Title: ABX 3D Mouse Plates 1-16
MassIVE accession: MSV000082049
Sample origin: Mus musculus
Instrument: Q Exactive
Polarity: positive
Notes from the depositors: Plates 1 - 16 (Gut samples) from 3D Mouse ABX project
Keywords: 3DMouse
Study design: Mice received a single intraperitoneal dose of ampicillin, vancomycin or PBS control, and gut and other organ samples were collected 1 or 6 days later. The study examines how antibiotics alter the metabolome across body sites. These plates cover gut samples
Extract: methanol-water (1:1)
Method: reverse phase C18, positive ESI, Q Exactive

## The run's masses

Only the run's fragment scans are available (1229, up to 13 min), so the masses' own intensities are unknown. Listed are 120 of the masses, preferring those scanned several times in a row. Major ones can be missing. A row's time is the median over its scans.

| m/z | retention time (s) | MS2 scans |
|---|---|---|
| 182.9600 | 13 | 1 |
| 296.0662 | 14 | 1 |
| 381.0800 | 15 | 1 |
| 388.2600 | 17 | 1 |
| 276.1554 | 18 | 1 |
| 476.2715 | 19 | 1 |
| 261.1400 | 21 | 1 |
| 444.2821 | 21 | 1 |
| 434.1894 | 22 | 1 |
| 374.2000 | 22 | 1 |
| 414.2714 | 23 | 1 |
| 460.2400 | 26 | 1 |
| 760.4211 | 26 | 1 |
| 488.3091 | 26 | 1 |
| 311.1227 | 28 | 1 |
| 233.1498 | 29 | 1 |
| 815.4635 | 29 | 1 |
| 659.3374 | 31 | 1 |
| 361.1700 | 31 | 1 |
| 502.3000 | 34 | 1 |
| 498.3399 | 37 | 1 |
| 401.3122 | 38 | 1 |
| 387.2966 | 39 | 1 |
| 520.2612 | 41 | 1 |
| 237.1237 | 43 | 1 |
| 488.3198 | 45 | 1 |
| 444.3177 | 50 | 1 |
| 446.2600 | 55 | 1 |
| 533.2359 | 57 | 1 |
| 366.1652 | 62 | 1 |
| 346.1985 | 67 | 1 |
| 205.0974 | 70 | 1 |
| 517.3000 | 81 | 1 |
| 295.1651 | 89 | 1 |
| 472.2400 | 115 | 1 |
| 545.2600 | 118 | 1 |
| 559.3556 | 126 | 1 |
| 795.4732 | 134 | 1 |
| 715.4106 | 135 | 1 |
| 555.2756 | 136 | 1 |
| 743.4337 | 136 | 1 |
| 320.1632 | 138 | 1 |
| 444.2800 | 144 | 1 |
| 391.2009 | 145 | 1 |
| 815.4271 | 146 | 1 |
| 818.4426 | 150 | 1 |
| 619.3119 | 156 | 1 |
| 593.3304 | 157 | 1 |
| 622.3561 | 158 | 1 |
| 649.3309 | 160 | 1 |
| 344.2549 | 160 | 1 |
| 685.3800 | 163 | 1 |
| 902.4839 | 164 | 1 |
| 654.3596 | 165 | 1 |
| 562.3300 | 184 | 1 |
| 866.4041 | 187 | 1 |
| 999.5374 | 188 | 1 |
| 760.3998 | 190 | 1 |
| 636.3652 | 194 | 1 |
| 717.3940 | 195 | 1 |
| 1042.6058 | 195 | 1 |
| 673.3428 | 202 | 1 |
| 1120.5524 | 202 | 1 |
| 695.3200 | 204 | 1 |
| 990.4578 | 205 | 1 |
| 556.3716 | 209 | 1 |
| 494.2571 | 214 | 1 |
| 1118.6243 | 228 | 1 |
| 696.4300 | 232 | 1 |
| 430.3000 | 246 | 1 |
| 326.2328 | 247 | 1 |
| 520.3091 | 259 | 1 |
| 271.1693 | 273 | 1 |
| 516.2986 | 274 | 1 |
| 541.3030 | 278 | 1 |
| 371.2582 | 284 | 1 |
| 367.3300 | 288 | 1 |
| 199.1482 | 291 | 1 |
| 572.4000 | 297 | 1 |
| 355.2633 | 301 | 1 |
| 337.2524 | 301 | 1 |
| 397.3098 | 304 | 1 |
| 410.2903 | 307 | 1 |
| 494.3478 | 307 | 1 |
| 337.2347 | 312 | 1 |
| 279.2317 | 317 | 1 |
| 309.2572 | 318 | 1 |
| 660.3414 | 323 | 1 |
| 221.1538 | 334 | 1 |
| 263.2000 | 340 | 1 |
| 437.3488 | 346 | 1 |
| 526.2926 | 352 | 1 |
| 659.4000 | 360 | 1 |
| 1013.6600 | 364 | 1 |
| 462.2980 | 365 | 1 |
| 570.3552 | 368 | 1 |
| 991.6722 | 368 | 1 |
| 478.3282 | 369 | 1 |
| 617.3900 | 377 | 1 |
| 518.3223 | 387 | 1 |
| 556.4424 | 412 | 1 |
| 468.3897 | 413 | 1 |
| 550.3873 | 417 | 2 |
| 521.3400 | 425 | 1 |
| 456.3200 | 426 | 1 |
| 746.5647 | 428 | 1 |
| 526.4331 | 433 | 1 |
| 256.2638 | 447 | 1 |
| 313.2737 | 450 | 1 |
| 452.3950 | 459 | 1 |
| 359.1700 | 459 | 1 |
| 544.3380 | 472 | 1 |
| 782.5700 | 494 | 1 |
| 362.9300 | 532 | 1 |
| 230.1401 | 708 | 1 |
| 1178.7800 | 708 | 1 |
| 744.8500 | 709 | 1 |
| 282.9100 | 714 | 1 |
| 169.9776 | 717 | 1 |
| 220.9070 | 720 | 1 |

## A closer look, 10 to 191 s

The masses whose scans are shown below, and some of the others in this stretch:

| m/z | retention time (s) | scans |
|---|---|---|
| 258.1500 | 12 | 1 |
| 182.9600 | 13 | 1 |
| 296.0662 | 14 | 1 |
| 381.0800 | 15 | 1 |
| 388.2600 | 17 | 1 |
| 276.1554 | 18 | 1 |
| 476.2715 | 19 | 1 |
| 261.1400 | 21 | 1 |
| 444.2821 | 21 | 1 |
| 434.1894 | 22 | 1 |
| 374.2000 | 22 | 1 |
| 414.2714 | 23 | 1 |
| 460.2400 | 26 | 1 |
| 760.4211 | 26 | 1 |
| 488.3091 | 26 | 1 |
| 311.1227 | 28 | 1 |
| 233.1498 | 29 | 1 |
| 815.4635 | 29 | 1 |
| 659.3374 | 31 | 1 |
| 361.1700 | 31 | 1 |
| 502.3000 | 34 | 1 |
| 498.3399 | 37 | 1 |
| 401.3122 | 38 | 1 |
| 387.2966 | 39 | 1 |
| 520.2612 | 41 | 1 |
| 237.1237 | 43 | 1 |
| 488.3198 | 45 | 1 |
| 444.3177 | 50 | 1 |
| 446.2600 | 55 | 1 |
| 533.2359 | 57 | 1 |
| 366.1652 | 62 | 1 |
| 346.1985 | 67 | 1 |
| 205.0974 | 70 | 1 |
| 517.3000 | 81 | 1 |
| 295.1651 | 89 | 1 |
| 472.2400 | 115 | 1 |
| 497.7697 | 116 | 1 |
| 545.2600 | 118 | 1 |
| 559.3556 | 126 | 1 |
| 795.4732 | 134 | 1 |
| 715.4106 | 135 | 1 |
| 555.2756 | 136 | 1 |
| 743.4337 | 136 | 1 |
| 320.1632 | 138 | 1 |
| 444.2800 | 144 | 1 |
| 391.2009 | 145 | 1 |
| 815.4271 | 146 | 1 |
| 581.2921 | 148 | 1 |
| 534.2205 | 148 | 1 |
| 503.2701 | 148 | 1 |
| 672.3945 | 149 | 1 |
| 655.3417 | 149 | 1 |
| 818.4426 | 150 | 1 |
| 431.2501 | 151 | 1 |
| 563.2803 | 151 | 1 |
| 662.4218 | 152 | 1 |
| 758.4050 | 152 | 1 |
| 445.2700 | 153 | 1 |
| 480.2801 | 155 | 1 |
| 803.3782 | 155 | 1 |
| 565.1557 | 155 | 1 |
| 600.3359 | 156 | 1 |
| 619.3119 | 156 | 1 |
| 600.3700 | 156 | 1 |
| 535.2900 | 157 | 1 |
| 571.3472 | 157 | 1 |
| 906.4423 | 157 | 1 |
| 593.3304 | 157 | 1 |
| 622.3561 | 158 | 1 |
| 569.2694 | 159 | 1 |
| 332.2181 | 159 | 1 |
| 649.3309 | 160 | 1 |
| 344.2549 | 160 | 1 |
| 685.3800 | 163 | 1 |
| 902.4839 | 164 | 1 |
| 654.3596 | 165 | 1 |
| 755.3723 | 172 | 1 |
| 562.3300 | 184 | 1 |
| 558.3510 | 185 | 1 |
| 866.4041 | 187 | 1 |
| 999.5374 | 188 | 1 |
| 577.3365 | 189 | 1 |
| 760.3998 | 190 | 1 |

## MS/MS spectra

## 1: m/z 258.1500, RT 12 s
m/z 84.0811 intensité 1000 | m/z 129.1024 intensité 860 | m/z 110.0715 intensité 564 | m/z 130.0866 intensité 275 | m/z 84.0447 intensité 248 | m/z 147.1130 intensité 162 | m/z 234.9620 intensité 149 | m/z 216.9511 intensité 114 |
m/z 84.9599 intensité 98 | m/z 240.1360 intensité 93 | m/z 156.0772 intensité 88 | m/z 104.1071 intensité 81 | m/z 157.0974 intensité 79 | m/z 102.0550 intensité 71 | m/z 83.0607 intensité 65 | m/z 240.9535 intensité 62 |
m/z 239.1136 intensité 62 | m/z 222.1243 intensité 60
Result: Fragments with one fitting formula: 110.0715 C5H8N3+, 104.1071 C5H14NO+, 102.0550 C4H8NO2+, 84.0811 C5H10N+, 84.0447 C4H6NO+, 83.0607 C4H7N2+. Often a marker: 110.0715 (histidine immonium), 84.0811 (lysine or pipecolate immonium), 84.0447 (glutamate or glutamine fragment); isomers are possible. No formula scored well. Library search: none.

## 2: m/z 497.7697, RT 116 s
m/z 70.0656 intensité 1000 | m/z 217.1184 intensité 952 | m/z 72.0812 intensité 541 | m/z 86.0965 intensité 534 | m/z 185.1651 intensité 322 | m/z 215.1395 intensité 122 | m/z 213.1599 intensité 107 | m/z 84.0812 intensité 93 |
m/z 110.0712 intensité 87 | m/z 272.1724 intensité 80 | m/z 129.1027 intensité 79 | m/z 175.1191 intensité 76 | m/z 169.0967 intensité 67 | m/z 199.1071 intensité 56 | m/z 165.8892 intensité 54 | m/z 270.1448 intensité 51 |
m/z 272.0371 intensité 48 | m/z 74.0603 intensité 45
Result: Fragments with one fitting formula: 129.1027 C6H13N2O+, 110.0712 C5H8N3+, 86.0965 C5H12N+, 84.0812 C5H10N+, 72.0812 C4H10N+, 70.0656 C4H8N+. Often a marker: 86.0965 (leucine or isoleucine immonium), 70.0656 (proline immonium); isomers are possible. No formula scored well. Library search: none.

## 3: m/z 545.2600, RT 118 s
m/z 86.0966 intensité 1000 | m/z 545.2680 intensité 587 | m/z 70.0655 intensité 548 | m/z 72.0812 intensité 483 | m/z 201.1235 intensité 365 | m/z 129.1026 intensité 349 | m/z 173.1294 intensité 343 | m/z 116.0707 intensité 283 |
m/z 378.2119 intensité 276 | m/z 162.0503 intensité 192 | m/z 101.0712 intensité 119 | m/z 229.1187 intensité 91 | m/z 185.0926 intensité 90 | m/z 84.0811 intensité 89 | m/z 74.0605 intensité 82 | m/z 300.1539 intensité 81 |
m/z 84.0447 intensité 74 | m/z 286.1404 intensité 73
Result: Fragments with one fitting formula: 129.1026 C6H13N2O+, 116.0707 C5H10NO2+, 101.0712 C4H9N2O+, 86.0966 C5H12N+, 84.0811 C5H10N+, 84.0447 C4H6NO+, 74.0605 C3H8NO+, 72.0812 C4H10N+, 70.0655 C4H8N+. Often a marker: 86.0966 (leucine or isoleucine immonium), 70.0655 (proline immonium); isomers are possible. No formula scored well. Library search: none.

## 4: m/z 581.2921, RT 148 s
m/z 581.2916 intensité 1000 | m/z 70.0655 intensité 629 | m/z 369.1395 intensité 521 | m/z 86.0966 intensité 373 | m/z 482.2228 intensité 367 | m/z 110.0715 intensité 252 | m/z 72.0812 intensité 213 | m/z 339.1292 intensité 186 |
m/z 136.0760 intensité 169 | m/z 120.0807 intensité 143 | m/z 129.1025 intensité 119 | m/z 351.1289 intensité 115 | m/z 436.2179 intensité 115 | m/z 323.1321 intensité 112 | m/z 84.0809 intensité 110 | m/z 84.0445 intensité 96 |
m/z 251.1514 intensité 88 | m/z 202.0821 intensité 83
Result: Best ion formula, uncertain: C26H41N6O9+. This ion alone may not settle the call.
Assigned peaks:
70.0655: C4H8N+
72.0812: C4H10N+
84.0445: C4H6NO+
84.0809: C5H10N+
86.0966: C5H12N+
110.0715: C5H8N3+
120.0807: C8H10N+
129.1025: C6H13N2O+
136.0760: C8H10NO+
202.0821: C7H12N3O4+
251.1514: C12H19N4O2+
323.1321: C9H19N6O7+
339.1292: C14H19N4O6+
351.1289: C15H19N4O6+
369.1395: C15H21N4O7+
436.2179: C20H30N5O6+
581.2916: precursor

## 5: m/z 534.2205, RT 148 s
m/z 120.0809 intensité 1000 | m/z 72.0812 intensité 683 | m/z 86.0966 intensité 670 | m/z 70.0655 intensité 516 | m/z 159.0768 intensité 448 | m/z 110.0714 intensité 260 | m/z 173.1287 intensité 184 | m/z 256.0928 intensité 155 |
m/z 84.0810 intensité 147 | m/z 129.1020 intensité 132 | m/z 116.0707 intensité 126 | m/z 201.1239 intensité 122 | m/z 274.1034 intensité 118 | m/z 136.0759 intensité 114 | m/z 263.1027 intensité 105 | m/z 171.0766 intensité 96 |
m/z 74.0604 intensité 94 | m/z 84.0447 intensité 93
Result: Fragments with one fitting formula: 173.1287 C8H17N2O2+, 171.0766 C7H11N2O3+, 159.0768 C6H11N2O3+, 136.0759 C8H10NO+, 120.0809 C8H10N+, 116.0707 C5H10NO2+, 110.0714 C5H8N3+, 86.0966 C5H12N+, 84.0810 C5H10N+, 84.0447 C4H6NO+, 74.0604 C3H8NO+, 72.0812 C4H10N+, 70.0655 C4H8N+. Often a marker: 120.0809 (phenylalanine immonium), 110.0714 (histidine immonium), 86.0966 (leucine or isoleucine immonium); isomers are possible. No formula scored well. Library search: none.

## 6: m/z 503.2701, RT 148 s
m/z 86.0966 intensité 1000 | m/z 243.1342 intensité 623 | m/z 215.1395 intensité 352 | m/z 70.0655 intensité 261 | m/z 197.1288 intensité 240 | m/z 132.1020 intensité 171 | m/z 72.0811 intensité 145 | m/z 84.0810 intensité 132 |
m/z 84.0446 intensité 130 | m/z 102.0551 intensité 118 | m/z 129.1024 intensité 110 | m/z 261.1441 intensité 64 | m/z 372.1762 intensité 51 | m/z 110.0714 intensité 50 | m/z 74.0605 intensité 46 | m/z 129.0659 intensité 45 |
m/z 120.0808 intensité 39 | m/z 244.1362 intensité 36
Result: C22H39N4O9+; most likely C22H38N4O9 as [M+H]+. No structure assigned.
Chance of each structure for C22H38N4O9 [M+H]+:
0.13 CC(C)CC(N)C(=O)NC(CCC(=O)O)C(=O)NC(CCC(=O)O)C(=O)NC(CC(C)C)C(=O)O
0.87 something else
Assigned peaks:
70.0655: C4H8N+
72.0811: C4H10N+
74.0605: C3H8NO+
84.0446: C4H6NO+
84.0810: C5H10N+
86.0966: C5H12N+
102.0551: C4H8NO2+
110.0714: C5H8N3+
129.0659: C5H9N2O2+
129.1024: C6H13N2O+
132.1020: C6H14NO2+
197.1288: C10H17N2O2+
215.1395: C10H19N2O3+
243.1342: C11H19N2O4+
261.1441: C11H21N2O5+
372.1762: C16H26N3O7+

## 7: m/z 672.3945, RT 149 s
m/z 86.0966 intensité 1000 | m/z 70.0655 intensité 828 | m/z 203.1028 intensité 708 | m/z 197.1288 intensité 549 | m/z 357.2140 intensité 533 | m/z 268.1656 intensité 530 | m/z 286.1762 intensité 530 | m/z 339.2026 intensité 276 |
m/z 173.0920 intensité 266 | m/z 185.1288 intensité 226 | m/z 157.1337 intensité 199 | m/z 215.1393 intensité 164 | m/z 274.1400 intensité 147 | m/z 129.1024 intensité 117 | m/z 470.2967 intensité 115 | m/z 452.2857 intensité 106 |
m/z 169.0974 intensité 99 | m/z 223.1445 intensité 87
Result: Fragments with one fitting formula: 173.0920 C7H13N2O3+, 169.0974 C8H13N2O2+, 157.1337 C8H17N2O+, 129.1024 C6H13N2O+, 86.0966 C5H12N+, 70.0655 C4H8N+. Often a marker: 86.0966 (leucine or isoleucine immonium), 70.0655 (proline immonium); isomers are possible. No formula scored well. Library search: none.

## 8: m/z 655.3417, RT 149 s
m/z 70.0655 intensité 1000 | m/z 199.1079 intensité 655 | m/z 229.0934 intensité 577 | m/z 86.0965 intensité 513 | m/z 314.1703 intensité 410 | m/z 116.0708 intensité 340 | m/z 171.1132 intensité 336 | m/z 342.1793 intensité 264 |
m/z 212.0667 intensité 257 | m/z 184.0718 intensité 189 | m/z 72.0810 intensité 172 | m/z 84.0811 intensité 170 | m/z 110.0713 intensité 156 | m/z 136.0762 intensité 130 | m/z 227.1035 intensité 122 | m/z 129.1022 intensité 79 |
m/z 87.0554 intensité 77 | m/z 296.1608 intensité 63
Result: C28H47N8O10+; most likely C28H46N8O10 as [M+H]+. No structure assigned.
Assigned peaks:
70.0655: C4H8N+
72.0810: C4H10N+
84.0811: C5H10N+
86.0965: C5H12N+
87.0554: C3H7N2O+
110.0713: C5H8N3+
116.0708: C5H10NO2+
129.1022: C6H13N2O+
136.0762: C8H10NO+
171.1132: C8H15N2O2+
184.0718: C7H10N3O3+
199.1079: C9H15N2O3+
212.0667: C8H10N3O4+
229.0934: C8H13N4O4+
296.1608: C14H22N3O4+

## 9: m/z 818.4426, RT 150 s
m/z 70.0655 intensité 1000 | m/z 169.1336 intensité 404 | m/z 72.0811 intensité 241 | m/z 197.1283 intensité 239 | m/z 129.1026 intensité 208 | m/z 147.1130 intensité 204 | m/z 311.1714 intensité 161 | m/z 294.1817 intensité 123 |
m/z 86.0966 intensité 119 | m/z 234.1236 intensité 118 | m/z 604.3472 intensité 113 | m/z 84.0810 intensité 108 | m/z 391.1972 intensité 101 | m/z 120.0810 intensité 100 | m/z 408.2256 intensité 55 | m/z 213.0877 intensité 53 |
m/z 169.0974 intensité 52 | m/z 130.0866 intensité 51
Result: Tentatively CC(C)C(N)C(=O)NC(CC(=O)O)C(=O)N1CCCC1C(=O)NC(C(=O)NC(CC(N)=O)C(=O)NC(Cc1ccccc1)C(=O)NC(CCCCN)C(=O)O)C(C)C or a related isomer (C38H59N9O11, [M+H]+).
Assigned peaks:
70.0655: C4H8N+
72.0811: C4H10N+
84.0810: C5H10N+
86.0966: C5H12N+
120.0810: C8H10N+
129.1026: C6H13N2O+
130.0866: C6H12NO2+
147.1130: C6H15N2O2+
169.0974: C8H13N2O2+
169.1336: C9H17N2O+
197.1283: C10H17N2O2+
234.1236: C12H16N3O2+
294.1817: C15H24N3O3+

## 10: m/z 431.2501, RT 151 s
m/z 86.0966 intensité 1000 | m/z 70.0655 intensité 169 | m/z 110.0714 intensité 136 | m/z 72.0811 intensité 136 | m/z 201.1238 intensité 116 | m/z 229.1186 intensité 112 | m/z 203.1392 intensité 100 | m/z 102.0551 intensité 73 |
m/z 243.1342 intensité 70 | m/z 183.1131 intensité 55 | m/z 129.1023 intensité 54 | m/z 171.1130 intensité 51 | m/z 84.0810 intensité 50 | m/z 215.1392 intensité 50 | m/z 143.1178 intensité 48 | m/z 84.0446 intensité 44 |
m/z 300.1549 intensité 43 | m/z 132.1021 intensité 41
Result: Tentatively CCC(C)C(N)C(=O)NC(C)C(=O)NC(C(=O)NC(CCC(=O)O)C(=O)O)C(C)C or a related isomer (C19H34N4O7, [M+H]+).
Assigned peaks:
70.0655: C4H8N+
72.0811: C4H10N+
84.0446: C4H6NO+
84.0810: C5H10N+
86.0966: C5H12N+
102.0551: C4H8NO2+
110.0714: C5H8N3+
129.1023: C6H13N2O+
132.1021: C6H14NO2+
143.1178: C7H15N2O+
171.1130: C8H15N2O2+
183.1131: C9H15N2O2+
201.1238: C9H17N2O3+
203.1392: C9H19N2O3+
215.1392: C10H19N2O3+
229.1186: C10H17N2O4+
243.1342: C11H19N2O4+
300.1549: C13H22N3O5+

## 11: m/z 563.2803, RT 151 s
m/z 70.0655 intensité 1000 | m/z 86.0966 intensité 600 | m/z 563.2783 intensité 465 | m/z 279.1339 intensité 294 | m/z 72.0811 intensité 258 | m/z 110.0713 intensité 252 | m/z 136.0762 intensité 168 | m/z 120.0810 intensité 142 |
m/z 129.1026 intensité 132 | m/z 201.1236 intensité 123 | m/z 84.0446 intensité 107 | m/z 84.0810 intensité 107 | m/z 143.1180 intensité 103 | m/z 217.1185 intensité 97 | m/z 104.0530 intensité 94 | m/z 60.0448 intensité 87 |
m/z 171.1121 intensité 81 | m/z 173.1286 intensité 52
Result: Best ion formula, uncertain: C24H40N6NaO8+.
Assigned peaks:
60.0448: C2H6NO+
70.0655: C4H8N+
72.0811: C4H10N+
84.0446: C4H6NO+
84.0810: C5H10N+
86.0966: C5H12N+
110.0713: C5H8N3+
120.0810: C8H10N+
129.1026: C6H13N2O+
136.0762: C8H10NO+
143.1180: C7H15N2O+
173.1286: C8H17N2O2+
201.1236: C9H17N2O3+
563.2783: precursor

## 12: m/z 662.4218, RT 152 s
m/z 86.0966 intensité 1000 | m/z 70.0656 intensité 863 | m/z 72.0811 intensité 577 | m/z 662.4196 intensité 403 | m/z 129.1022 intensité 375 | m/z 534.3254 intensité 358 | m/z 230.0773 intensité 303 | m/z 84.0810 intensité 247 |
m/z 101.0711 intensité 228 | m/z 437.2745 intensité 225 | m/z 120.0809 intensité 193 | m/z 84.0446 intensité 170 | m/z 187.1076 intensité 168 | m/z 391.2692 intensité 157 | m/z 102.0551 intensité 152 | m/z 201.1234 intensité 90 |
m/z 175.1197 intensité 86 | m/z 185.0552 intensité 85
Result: Best ion formula, uncertain: C31H57N7NaO7+.
Assigned peaks:
70.0656: C4H8N+
72.0811: C4H10N+
84.0446: C4H6NO+
84.0810: C5H10N+
86.0966: C5H12N+
101.0711: C4H9N2O+
102.0551: C4H8NO2+
120.0809: C8H10N+
129.1022: C6H13N2O+
175.1197: C6H15N4O2+
187.1076: C8H15N2O3+
201.1234: C9H17N2O3+
534.3254: C25H45N5NaO6+
662.4196: precursor

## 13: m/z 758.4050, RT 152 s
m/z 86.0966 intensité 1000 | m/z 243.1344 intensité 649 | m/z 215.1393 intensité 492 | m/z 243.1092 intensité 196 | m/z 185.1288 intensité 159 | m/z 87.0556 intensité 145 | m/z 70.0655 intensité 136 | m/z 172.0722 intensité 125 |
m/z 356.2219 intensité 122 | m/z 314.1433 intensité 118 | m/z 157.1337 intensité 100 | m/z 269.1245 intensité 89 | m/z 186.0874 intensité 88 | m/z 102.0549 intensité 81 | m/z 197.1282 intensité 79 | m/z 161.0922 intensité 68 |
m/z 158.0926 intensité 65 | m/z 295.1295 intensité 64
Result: Best ion formula, uncertain: C32H56N9O12+.
Assigned peaks:
70.0655: C4H8N+
86.0966: C5H12N+
87.0556: C3H7N2O+
102.0549: C4H8NO2+
157.1337: C8H17N2O+
158.0926: C6H12N3O2+
161.0922: C6H13N2O3+
172.0722: C6H10N3O3+
185.1288: C9H17N2O2+
186.0874: C7H12N3O3+
197.1282: C10H17N2O2+
215.1393: C10H19N2O3+
243.1092: C9H15N4O4+
243.1344: C11H19N2O4+
314.1433: C7H20N7O7+
356.2219: C22H30NO3+

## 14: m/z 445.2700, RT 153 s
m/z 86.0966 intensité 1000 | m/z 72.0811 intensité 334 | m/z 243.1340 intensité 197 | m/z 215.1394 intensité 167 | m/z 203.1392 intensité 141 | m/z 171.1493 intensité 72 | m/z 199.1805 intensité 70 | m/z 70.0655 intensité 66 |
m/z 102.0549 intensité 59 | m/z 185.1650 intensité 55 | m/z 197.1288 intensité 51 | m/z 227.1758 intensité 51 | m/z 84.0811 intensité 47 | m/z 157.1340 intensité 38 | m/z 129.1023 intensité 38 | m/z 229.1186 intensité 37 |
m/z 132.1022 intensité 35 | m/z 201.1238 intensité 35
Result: Formula candidates: C25H37N2O5+, score 0.71. Assuming C25H37N2O5+: assigned product ions: 243.1340 C11H19N2O4+, 227.1758 C12H23N2O2+, 215.1394 C10H19N2O3+, 203.1392 C9H19N2O3+, 199.1805 C11H23N2O+, 197.1288 C10H17N2O2+, 185.1650 C10H21N2O+, 171.1493 C9H19N2O+, 102.0549 C4H8NO2+, 86.0966 C5H12N+, 84.0811 C5H10N+, 72.0811 C4H10N+, 70.0655 C4H8N+. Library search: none.

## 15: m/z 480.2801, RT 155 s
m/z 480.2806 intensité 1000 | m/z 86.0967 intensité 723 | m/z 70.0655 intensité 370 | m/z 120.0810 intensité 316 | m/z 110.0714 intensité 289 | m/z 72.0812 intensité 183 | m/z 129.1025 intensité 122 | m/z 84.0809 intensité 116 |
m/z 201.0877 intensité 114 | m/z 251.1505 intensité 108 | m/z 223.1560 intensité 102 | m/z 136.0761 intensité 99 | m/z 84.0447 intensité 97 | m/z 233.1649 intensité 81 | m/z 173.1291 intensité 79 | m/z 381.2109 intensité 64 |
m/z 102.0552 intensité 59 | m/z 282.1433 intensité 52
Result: C21H39N5NaO6+; most likely C21H39N5O6 as [M+Na]+. No structure assigned. This ion alone may not settle the call.
Assigned peaks:
70.0655: C4H8N+
72.0812: C4H10N+
84.0447: C4H6NO+
84.0809: C5H10N+
86.0967: C5H12N+
102.0552: C4H8NO2+
110.0714: C5H8N3+
120.0810: C8H10N+
129.1025: C6H13N2O+
136.0761: C8H10NO+
173.1291: C8H17N2O2+
201.0877: C8H13N2O4+
223.1560: C11H19N4O+
233.1649: C14H21N2O+
251.1505: C12H19N4O2+
282.1433: C11H21N3NaO4+
381.2109: C16H30N4NaO5+
480.2806: precursor

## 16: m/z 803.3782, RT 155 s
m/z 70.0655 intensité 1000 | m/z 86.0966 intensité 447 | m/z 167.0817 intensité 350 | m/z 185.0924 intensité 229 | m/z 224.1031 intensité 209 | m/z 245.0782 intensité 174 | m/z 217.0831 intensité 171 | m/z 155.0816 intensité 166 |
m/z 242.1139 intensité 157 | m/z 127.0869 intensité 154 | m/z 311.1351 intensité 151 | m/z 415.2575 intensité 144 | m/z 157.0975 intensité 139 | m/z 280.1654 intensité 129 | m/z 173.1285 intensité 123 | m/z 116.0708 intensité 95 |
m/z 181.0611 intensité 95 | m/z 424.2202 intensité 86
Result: C33H55N8O15+; most likely C33H54N8O15 as [M+H]+. No structure assigned.
Assigned peaks:
70.0655: C4H8N+
86.0966: C5H12N+
116.0708: C5H10NO2+
127.0869: C6H11N2O+
155.0816: C7H11N2O2+
157.0975: C7H13N2O2+
167.0817: C8H11N2O2+
173.1285: C8H17N2O2+
181.0611: C8H9N2O3+
185.0924: C8H13N2O3+
224.1031: C10H14N3O3+
242.1139: C10H16N3O4+
280.1654: C14H22N3O3+

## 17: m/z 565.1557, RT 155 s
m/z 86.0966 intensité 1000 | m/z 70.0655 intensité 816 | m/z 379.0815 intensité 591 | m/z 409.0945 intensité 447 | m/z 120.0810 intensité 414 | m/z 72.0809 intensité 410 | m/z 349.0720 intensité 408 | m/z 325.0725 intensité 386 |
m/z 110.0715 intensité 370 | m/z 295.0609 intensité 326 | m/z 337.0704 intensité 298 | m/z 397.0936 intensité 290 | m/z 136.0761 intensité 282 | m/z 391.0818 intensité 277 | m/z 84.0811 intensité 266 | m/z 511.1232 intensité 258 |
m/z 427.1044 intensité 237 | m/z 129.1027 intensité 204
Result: Neutral losses: 3 H2O to 511.1232. Fragments with one fitting formula: 136.0761 C8H10NO+, 129.1027 C6H13N2O+, 120.0810 C8H10N+, 110.0715 C5H8N3+, 86.0966 C5H12N+, 84.0811 C5H10N+, 72.0809 C4H10N+, 70.0655 C4H8N+. Often a marker: 136.0761 (tyrosine immonium), 120.0810 (phenylalanine immonium), 110.0715 (histidine immonium); isomers are possible. No formula scored well. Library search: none.

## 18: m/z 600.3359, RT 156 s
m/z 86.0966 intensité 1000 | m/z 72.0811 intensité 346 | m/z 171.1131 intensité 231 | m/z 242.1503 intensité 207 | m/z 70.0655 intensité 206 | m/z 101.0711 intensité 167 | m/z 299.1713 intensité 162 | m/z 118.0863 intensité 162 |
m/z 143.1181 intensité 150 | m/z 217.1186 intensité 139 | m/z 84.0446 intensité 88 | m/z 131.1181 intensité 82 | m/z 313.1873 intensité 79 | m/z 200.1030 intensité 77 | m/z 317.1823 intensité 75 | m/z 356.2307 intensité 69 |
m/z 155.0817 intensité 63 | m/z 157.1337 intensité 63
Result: Fragments with one fitting formula: 171.1131 C8H15N2O2+, 157.1337 C8H17N2O+, 155.0817 C7H11N2O2+, 143.1181 C7H15N2O+, 131.1181 C6H15N2O+, 118.0863 C5H12NO2+, 101.0711 C4H9N2O+, 86.0966 C5H12N+, 84.0446 C4H6NO+, 72.0811 C4H10N+, 70.0655 C4H8N+. Often a marker: 86.0966 (leucine or isoleucine immonium), 70.0655 (proline immonium); isomers are possible. No formula scored well. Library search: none.

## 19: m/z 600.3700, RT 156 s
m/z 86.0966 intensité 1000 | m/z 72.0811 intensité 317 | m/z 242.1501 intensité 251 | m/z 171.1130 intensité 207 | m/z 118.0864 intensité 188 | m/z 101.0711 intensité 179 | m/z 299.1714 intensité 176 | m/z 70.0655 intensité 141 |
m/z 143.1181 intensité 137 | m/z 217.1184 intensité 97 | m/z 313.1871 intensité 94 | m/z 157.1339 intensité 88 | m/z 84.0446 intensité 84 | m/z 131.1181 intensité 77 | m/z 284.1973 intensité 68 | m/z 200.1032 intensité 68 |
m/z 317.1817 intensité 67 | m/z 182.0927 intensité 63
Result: C27H50N7O8+; most likely C27H49N7O8 as [M+H]+. No structure assigned.
Assigned peaks:
70.0655: C4H8N+
72.0811: C4H10N+
84.0446: C4H6NO+
86.0966: C5H12N+
101.0711: C4H9N2O+
118.0864: C5H12NO2+
131.1181: C6H15N2O+
143.1181: C7H15N2O+
157.1339: C8H17N2O+
171.1130: C8H15N2O2+
182.0927: C8H12N3O2+
200.1032: C8H14N3O3+
217.1184: C9H17N2O4+
242.1501: C11H20N3O3+
284.1973: C14H26N3O3+
317.1817: C13H25N4O5+

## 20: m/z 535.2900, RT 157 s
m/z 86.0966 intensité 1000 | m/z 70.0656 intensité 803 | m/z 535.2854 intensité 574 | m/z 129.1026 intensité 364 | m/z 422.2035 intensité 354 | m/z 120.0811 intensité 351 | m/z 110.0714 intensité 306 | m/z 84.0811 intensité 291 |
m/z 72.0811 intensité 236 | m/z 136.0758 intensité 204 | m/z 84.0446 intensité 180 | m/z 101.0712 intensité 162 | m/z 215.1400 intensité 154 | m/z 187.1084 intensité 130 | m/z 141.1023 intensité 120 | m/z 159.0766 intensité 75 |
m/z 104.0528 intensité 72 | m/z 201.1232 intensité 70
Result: Best ion formula, uncertain: C25H39N6O7+. This ion alone may not settle the call.
Assigned peaks:
70.0656: C4H8N+
72.0811: C4H10N+
84.0446: C4H6NO+
84.0811: C5H10N+
86.0966: C5H12N+
101.0712: C4H9N2O+
110.0714: C5H8N3+
120.0811: C8H10N+
129.1026: C6H13N2O+
136.0758: C8H10NO+
141.1023: C7H13N2O+
159.0766: C6H11N2O3+
187.1084: C8H15N2O3+
201.1232: C9H17N2O3+
215.1400: C10H19N2O3+
422.2035: C19H28N5O6+
535.2854: precursor

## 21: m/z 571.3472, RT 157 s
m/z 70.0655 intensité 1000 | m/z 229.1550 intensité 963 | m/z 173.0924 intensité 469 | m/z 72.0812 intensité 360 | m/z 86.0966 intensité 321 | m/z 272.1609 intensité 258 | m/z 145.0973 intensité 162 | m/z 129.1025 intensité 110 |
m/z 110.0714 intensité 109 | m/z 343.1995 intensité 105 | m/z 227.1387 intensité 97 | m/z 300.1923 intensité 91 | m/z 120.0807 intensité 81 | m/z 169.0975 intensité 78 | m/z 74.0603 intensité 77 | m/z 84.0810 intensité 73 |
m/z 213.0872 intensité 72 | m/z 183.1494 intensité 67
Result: C26H47N6O8+; most likely C26H46N6O8 as [M+H]+. No structure assigned.
Assigned peaks:
70.0655: C4H8N+
72.0812: C4H10N+
74.0603: C3H8NO+
84.0810: C5H10N+
86.0966: C5H12N+
110.0714: C5H8N3+
120.0807: C8H10N+
129.1025: C6H13N2O+
145.0973: C6H13N2O2+
169.0975: C8H13N2O2+
173.0924: C7H13N2O3+
183.1494: C10H19N2O+
213.0872: C9H13N2O4+
227.1387: C11H19N2O3+
229.1550: C11H21N2O3+
272.1609: C12H22N3O4+
300.1923: C14H26N3O4+

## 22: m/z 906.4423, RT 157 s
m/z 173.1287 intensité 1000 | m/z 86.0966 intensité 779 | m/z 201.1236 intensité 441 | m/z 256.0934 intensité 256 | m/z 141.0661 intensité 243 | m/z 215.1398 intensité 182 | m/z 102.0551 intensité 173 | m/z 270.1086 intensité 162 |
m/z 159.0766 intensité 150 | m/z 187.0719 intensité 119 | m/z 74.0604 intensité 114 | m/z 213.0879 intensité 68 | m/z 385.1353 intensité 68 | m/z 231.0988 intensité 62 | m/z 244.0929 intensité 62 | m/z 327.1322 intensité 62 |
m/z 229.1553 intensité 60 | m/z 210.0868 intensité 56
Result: C37H64N9O17+; most likely C37H63N9O17 as [M+H]+. No structure assigned.
Assigned peaks:
74.0604: C3H8NO+
86.0966: C5H12N+
102.0551: C4H8NO2+
141.0661: C6H9N2O2+
159.0766: C6H11N2O3+
173.1287: C8H17N2O2+
187.0719: C7H11N2O4+
201.1236: C9H17N2O3+
210.0868: C9H12N3O3+
215.1398: C10H19N2O3+
229.1553: C11H21N2O3+
244.0929: C9H14N3O5+
270.1086: C11H16N3O5+
327.1322: C14H15N8O2+

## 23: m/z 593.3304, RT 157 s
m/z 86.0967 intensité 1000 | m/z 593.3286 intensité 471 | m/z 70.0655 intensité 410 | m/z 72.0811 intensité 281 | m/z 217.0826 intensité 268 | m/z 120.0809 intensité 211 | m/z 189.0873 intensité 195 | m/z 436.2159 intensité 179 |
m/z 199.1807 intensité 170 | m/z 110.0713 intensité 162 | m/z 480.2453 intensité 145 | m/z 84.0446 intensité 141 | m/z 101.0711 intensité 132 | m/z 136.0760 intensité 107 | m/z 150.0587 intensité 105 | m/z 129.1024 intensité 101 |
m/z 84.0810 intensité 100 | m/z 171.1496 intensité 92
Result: Comes out with scan 21, and the two masses fit one molecule, C26H46N6O8, as [M+H]+ there and [M+Na]+ here. The ion is then C26H46N6NaO8+.
Assigned peaks:
70.0655: C4H8N+
72.0811: C4H10N+
84.0446: C4H6NO+
84.0810: C5H10N+
86.0967: C5H12N+
101.0711: C4H9N2O+
110.0713: C5H8N3+
120.0809: C8H10N+
129.1024: C6H13N2O+
136.0760: C8H10NO+
171.1496: C9H19N2O+
189.0873: C7H13N2O4+
199.1807: C11H23N2O+
436.2159: C18H31N5NaO6+
593.3286: precursor

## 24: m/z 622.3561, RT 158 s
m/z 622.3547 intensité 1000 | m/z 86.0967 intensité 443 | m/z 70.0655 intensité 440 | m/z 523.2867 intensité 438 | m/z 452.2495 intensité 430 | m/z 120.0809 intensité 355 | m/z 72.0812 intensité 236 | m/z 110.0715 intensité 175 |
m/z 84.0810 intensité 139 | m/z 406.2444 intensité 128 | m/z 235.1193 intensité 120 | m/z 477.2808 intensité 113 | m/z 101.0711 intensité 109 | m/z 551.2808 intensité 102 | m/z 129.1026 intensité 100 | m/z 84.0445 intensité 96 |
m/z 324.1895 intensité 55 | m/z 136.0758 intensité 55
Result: Fragments with one fitting formula: 136.0758 C8H10NO+, 129.1026 C6H13N2O+, 120.0809 C8H10N+, 110.0715 C5H8N3+, 101.0711 C4H9N2O+, 86.0967 C5H12N+, 84.0810 C5H10N+, 84.0445 C4H6NO+, 72.0812 C4H10N+, 70.0655 C4H8N+. Often a marker: 120.0809 (phenylalanine immonium), 110.0715 (histidine immonium), 86.0967 (leucine or isoleucine immonium); isomers are possible. Formula candidates: C28H52N3O12+, score 0.12. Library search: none.

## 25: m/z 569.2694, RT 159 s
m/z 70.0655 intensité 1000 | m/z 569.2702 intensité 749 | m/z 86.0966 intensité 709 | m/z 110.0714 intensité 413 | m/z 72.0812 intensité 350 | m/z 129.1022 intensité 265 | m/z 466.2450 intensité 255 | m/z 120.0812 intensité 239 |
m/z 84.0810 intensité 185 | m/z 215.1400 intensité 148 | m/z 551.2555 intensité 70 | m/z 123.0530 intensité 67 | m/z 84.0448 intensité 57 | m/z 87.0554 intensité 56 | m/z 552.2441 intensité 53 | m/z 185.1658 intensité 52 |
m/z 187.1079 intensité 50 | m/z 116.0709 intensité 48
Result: C26H38N6NaO7+; most likely C26H38N6O7 as [M+Na]+. No structure assigned. This ion alone may not settle the call.
Assigned peaks:
70.0655: C4H8N+
72.0812: C4H10N+
84.0448: C4H6NO+
84.0810: C5H10N+
86.0966: C5H12N+
87.0554: C3H7N2O+
110.0714: C5H8N3+
116.0709: C5H10NO2+
120.0812: C8H10N+
123.0530: C4H8N2NaO+
129.1022: C6H13N2O+
185.1658: C10H21N2O+
187.1079: C8H15N2O3+
552.2441: C26H35N5NaO7+
569.2702: precursor

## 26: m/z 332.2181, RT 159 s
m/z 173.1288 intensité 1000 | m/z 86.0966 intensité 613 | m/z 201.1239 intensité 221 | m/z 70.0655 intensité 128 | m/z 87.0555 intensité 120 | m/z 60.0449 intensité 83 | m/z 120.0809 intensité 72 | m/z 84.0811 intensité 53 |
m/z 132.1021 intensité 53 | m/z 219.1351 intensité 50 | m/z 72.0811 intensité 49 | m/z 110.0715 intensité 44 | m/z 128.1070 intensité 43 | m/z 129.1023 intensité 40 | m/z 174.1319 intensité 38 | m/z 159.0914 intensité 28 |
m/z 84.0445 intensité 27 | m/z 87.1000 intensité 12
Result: C15H30N3O5+; most likely C15H29N3O5 as [M+H]+. No structure assigned.
Chance of each structure for C15H29N3O5 [M+H]+:
0.16 Ser-Ile-Ile, CCC(C)C(NC(=O)C(NC(=O)C(N)CO)C(C)CC)C(=O)O
0.10 Ser-Ile-Leu, CCC(C)C(NC(=O)C(N)CO)C(=O)NC(CC(C)C)C(=O)O
0.04 Ser-Leu-Leu, CC(C)CC(NC(=O)C(CC(C)C)NC(=O)C(N)CO)C(=O)O
0.04 Ser-Leu-Ile, CCC(C)C(NC(=O)C(CC(C)C)NC(=O)C(N)CO)C(=O)O
0.66 something else
Assigned peaks:
60.0449: C2H6NO+
70.0655: C4H8N+
72.0811: C4H10N+
84.0811: C5H10N+
86.0966: C5H12N+
87.0555: C3H7N2O+
110.0715: C5H8N3+
120.0809: C8H10N+
128.1070: C7H14NO+
129.1023: C6H13N2O+
132.1021: C6H14NO2+
173.1288: C8H17N2O2+
201.1239: C9H17N2O3+
219.1351: C9H19N2O4+

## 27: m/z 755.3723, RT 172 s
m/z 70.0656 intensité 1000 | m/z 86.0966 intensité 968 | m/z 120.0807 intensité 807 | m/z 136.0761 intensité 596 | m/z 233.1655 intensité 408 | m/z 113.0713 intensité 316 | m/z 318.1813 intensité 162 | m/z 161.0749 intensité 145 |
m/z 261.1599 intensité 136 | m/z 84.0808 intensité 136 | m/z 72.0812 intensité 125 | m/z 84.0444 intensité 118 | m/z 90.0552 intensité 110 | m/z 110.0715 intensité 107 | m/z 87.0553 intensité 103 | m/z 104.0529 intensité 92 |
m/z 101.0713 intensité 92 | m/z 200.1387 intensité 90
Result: Best ion formula, uncertain: C36H51N8O10+. This ion alone may not settle the call.
Assigned peaks:
70.0656: C4H8N+
72.0812: C4H10N+
84.0444: C4H6NO+
84.0808: C5H10N+
86.0966: C5H12N+
87.0553: C3H7N2O+
90.0552: C3H8NO2+
101.0713: C4H9N2O+
110.0715: C5H8N3+
113.0713: C5H9N2O+
120.0807: C8H10N+
136.0761: C8H10NO+
233.1655: C14H21N2O+
261.1599: C15H21N2O2+
318.1813: C17H24N3O3+

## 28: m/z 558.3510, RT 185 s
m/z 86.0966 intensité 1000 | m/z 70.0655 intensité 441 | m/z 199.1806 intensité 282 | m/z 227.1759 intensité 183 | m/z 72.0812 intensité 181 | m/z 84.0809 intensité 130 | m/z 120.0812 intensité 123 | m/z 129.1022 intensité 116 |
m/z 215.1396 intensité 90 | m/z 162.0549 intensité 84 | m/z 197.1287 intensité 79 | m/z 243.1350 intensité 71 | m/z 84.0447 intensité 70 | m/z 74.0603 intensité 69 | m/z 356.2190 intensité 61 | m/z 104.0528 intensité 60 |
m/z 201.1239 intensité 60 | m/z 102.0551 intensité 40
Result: Best ion formula, uncertain: C26H48N5O8+. This spectrum alone may not be enough to confirm it.
Assigned peaks:
70.0655: C4H8N+
72.0812: C4H10N+
74.0603: C3H8NO+
84.0447: C4H6NO+
84.0809: C5H10N+
86.0966: C5H12N+
102.0551: C4H8NO2+
120.0812: C8H10N+
129.1022: C6H13N2O+
162.0549: C9H8NO2+
197.1287: C10H17N2O2+
199.1806: C11H23N2O+
201.1239: C9H17N2O3+
215.1396: C10H19N2O3+
227.1759: C12H23N2O2+
243.1350: C11H19N2O4+
356.2190: C17H30N3O5+

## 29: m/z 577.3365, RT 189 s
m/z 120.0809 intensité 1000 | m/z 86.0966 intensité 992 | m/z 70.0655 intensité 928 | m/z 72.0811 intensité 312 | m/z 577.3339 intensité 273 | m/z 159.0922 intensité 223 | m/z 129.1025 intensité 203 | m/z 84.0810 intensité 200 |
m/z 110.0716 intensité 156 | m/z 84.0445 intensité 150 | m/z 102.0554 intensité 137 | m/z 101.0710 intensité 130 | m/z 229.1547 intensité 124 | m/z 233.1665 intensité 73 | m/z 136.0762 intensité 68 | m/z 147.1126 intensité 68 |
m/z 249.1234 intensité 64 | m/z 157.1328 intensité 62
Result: Fragments with one fitting formula: 159.0922 C10H11N2+, 147.1126 C6H15N2O2+, 136.0762 C8H10NO+, 129.1025 C6H13N2O+, 120.0809 C8H10N+, 110.0716 C5H8N3+, 102.0554 C4H8NO2+, 101.0710 C4H9N2O+, 86.0966 C5H12N+, 84.0810 C5H10N+, 84.0445 C4H6NO+, 72.0811 C4H10N+, 70.0655 C4H8N+. Often a marker: 159.0922 (tryptophan immonium), 120.0809 (phenylalanine immonium), 110.0716 (histidine immonium); isomers are possible. No formula scored well. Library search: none.

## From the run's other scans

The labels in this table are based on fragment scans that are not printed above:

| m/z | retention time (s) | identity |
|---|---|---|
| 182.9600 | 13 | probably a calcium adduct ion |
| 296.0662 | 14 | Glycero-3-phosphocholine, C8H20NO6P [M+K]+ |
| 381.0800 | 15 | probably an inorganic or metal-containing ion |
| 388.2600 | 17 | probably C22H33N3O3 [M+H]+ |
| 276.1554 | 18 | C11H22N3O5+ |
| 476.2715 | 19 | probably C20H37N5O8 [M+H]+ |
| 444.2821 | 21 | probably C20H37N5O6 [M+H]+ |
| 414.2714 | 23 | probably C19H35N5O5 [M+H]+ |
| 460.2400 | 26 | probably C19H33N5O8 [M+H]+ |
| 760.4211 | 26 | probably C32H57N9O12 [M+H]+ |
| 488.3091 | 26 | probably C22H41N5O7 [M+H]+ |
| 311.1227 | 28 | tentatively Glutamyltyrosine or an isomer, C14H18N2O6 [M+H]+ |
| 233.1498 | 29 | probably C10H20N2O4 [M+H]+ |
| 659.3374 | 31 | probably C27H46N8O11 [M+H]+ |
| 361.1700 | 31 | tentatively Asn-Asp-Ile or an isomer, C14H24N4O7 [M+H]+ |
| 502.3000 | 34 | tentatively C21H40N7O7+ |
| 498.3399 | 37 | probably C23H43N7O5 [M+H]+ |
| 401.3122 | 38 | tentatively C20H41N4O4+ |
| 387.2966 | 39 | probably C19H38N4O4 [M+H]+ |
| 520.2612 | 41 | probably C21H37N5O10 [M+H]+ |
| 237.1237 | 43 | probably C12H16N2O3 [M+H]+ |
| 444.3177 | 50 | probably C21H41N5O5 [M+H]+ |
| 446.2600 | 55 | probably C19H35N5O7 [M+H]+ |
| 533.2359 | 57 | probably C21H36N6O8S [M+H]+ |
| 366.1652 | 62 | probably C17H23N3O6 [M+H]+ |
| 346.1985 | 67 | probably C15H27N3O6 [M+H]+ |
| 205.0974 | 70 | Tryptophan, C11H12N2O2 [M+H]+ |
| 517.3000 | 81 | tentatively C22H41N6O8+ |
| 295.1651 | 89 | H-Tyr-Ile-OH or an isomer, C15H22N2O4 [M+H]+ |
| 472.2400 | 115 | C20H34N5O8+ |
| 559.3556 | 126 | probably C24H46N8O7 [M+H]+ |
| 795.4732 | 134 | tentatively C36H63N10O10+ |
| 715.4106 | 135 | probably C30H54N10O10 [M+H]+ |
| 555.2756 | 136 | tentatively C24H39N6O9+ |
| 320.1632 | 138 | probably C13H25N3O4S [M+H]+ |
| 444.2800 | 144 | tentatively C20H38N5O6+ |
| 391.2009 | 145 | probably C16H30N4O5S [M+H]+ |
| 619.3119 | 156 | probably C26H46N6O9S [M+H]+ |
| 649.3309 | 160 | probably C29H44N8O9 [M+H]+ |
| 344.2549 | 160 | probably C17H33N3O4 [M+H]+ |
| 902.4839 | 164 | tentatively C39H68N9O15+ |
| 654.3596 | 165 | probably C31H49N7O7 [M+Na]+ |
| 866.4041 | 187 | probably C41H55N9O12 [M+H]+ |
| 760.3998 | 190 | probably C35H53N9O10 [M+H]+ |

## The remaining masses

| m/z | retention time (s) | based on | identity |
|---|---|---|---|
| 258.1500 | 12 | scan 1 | no label |
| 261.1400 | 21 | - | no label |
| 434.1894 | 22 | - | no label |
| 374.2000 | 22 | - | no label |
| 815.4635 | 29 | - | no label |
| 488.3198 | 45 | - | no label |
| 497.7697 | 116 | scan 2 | no label |
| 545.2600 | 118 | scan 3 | no label |
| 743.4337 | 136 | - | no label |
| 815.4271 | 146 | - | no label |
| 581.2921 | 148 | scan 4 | tentatively C26H41N6O9+ |
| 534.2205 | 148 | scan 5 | no label |
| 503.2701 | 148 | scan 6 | probably C22H38N4O9 [M+H]+ |
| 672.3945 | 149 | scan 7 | no label |
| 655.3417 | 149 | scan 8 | probably C28H46N8O10 [M+H]+ |
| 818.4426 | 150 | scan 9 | tentatively CC(C)C(N)C(=O)NC(CC(=O)O)C(=O)N1CCCC1C(=O)NC(C(=O)NC(CC(N)=O)C(=O)NC(Cc1ccccc1)C(=O)NC(CCCCN)C(=O)O)C(C)C or an isomer, C38H59N9O11 [M+H]+ |
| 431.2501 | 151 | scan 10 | tentatively CCC(C)C(N)C(=O)NC(C)C(=O)NC(C(=O)NC(CCC(=O)O)C(=O)O)C(C)C or an isomer, C19H34N4O7 [M+H]+ |
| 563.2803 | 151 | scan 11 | tentatively C24H40N6NaO8+ |
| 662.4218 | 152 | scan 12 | tentatively C31H57N7NaO7+ |
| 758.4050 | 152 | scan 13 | tentatively C32H56N9O12+ |
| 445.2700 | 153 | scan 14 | no label |
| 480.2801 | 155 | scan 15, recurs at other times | probably C21H39N5O6 [M+Na]+ (perhaps background, or a peak's tail) |
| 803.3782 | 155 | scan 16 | probably C33H54N8O15 [M+H]+ |
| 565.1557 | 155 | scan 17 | no label |
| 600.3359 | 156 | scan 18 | no label |
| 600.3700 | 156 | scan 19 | probably C27H49N7O8 [M+H]+ |
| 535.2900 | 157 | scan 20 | tentatively C25H39N6O7+ |
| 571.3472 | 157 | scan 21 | probably C26H46N6O8 [M+H]+ |
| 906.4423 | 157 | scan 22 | probably C37H63N9O17 [M+H]+ |
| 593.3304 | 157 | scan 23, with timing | probably [M+Na]+ of the molecule that gives 571.3472 (C26H46N6O8) |
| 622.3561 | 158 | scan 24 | no label |
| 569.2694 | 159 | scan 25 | probably C26H38N6O7 [M+Na]+ |
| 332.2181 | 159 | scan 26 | probably C15H29N3O5 [M+H]+ |
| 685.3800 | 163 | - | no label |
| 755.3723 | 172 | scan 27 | tentatively C36H51N8O10+ |
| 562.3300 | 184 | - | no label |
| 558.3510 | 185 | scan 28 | tentatively C26H48N5O8+ |
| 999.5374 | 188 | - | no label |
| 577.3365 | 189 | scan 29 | no label |

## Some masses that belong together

- At 157 s, 2 masses probably come from one molecule, C26H46N6O8: 571.3472 [M+H]+ and 593.3304 [M+Na]+.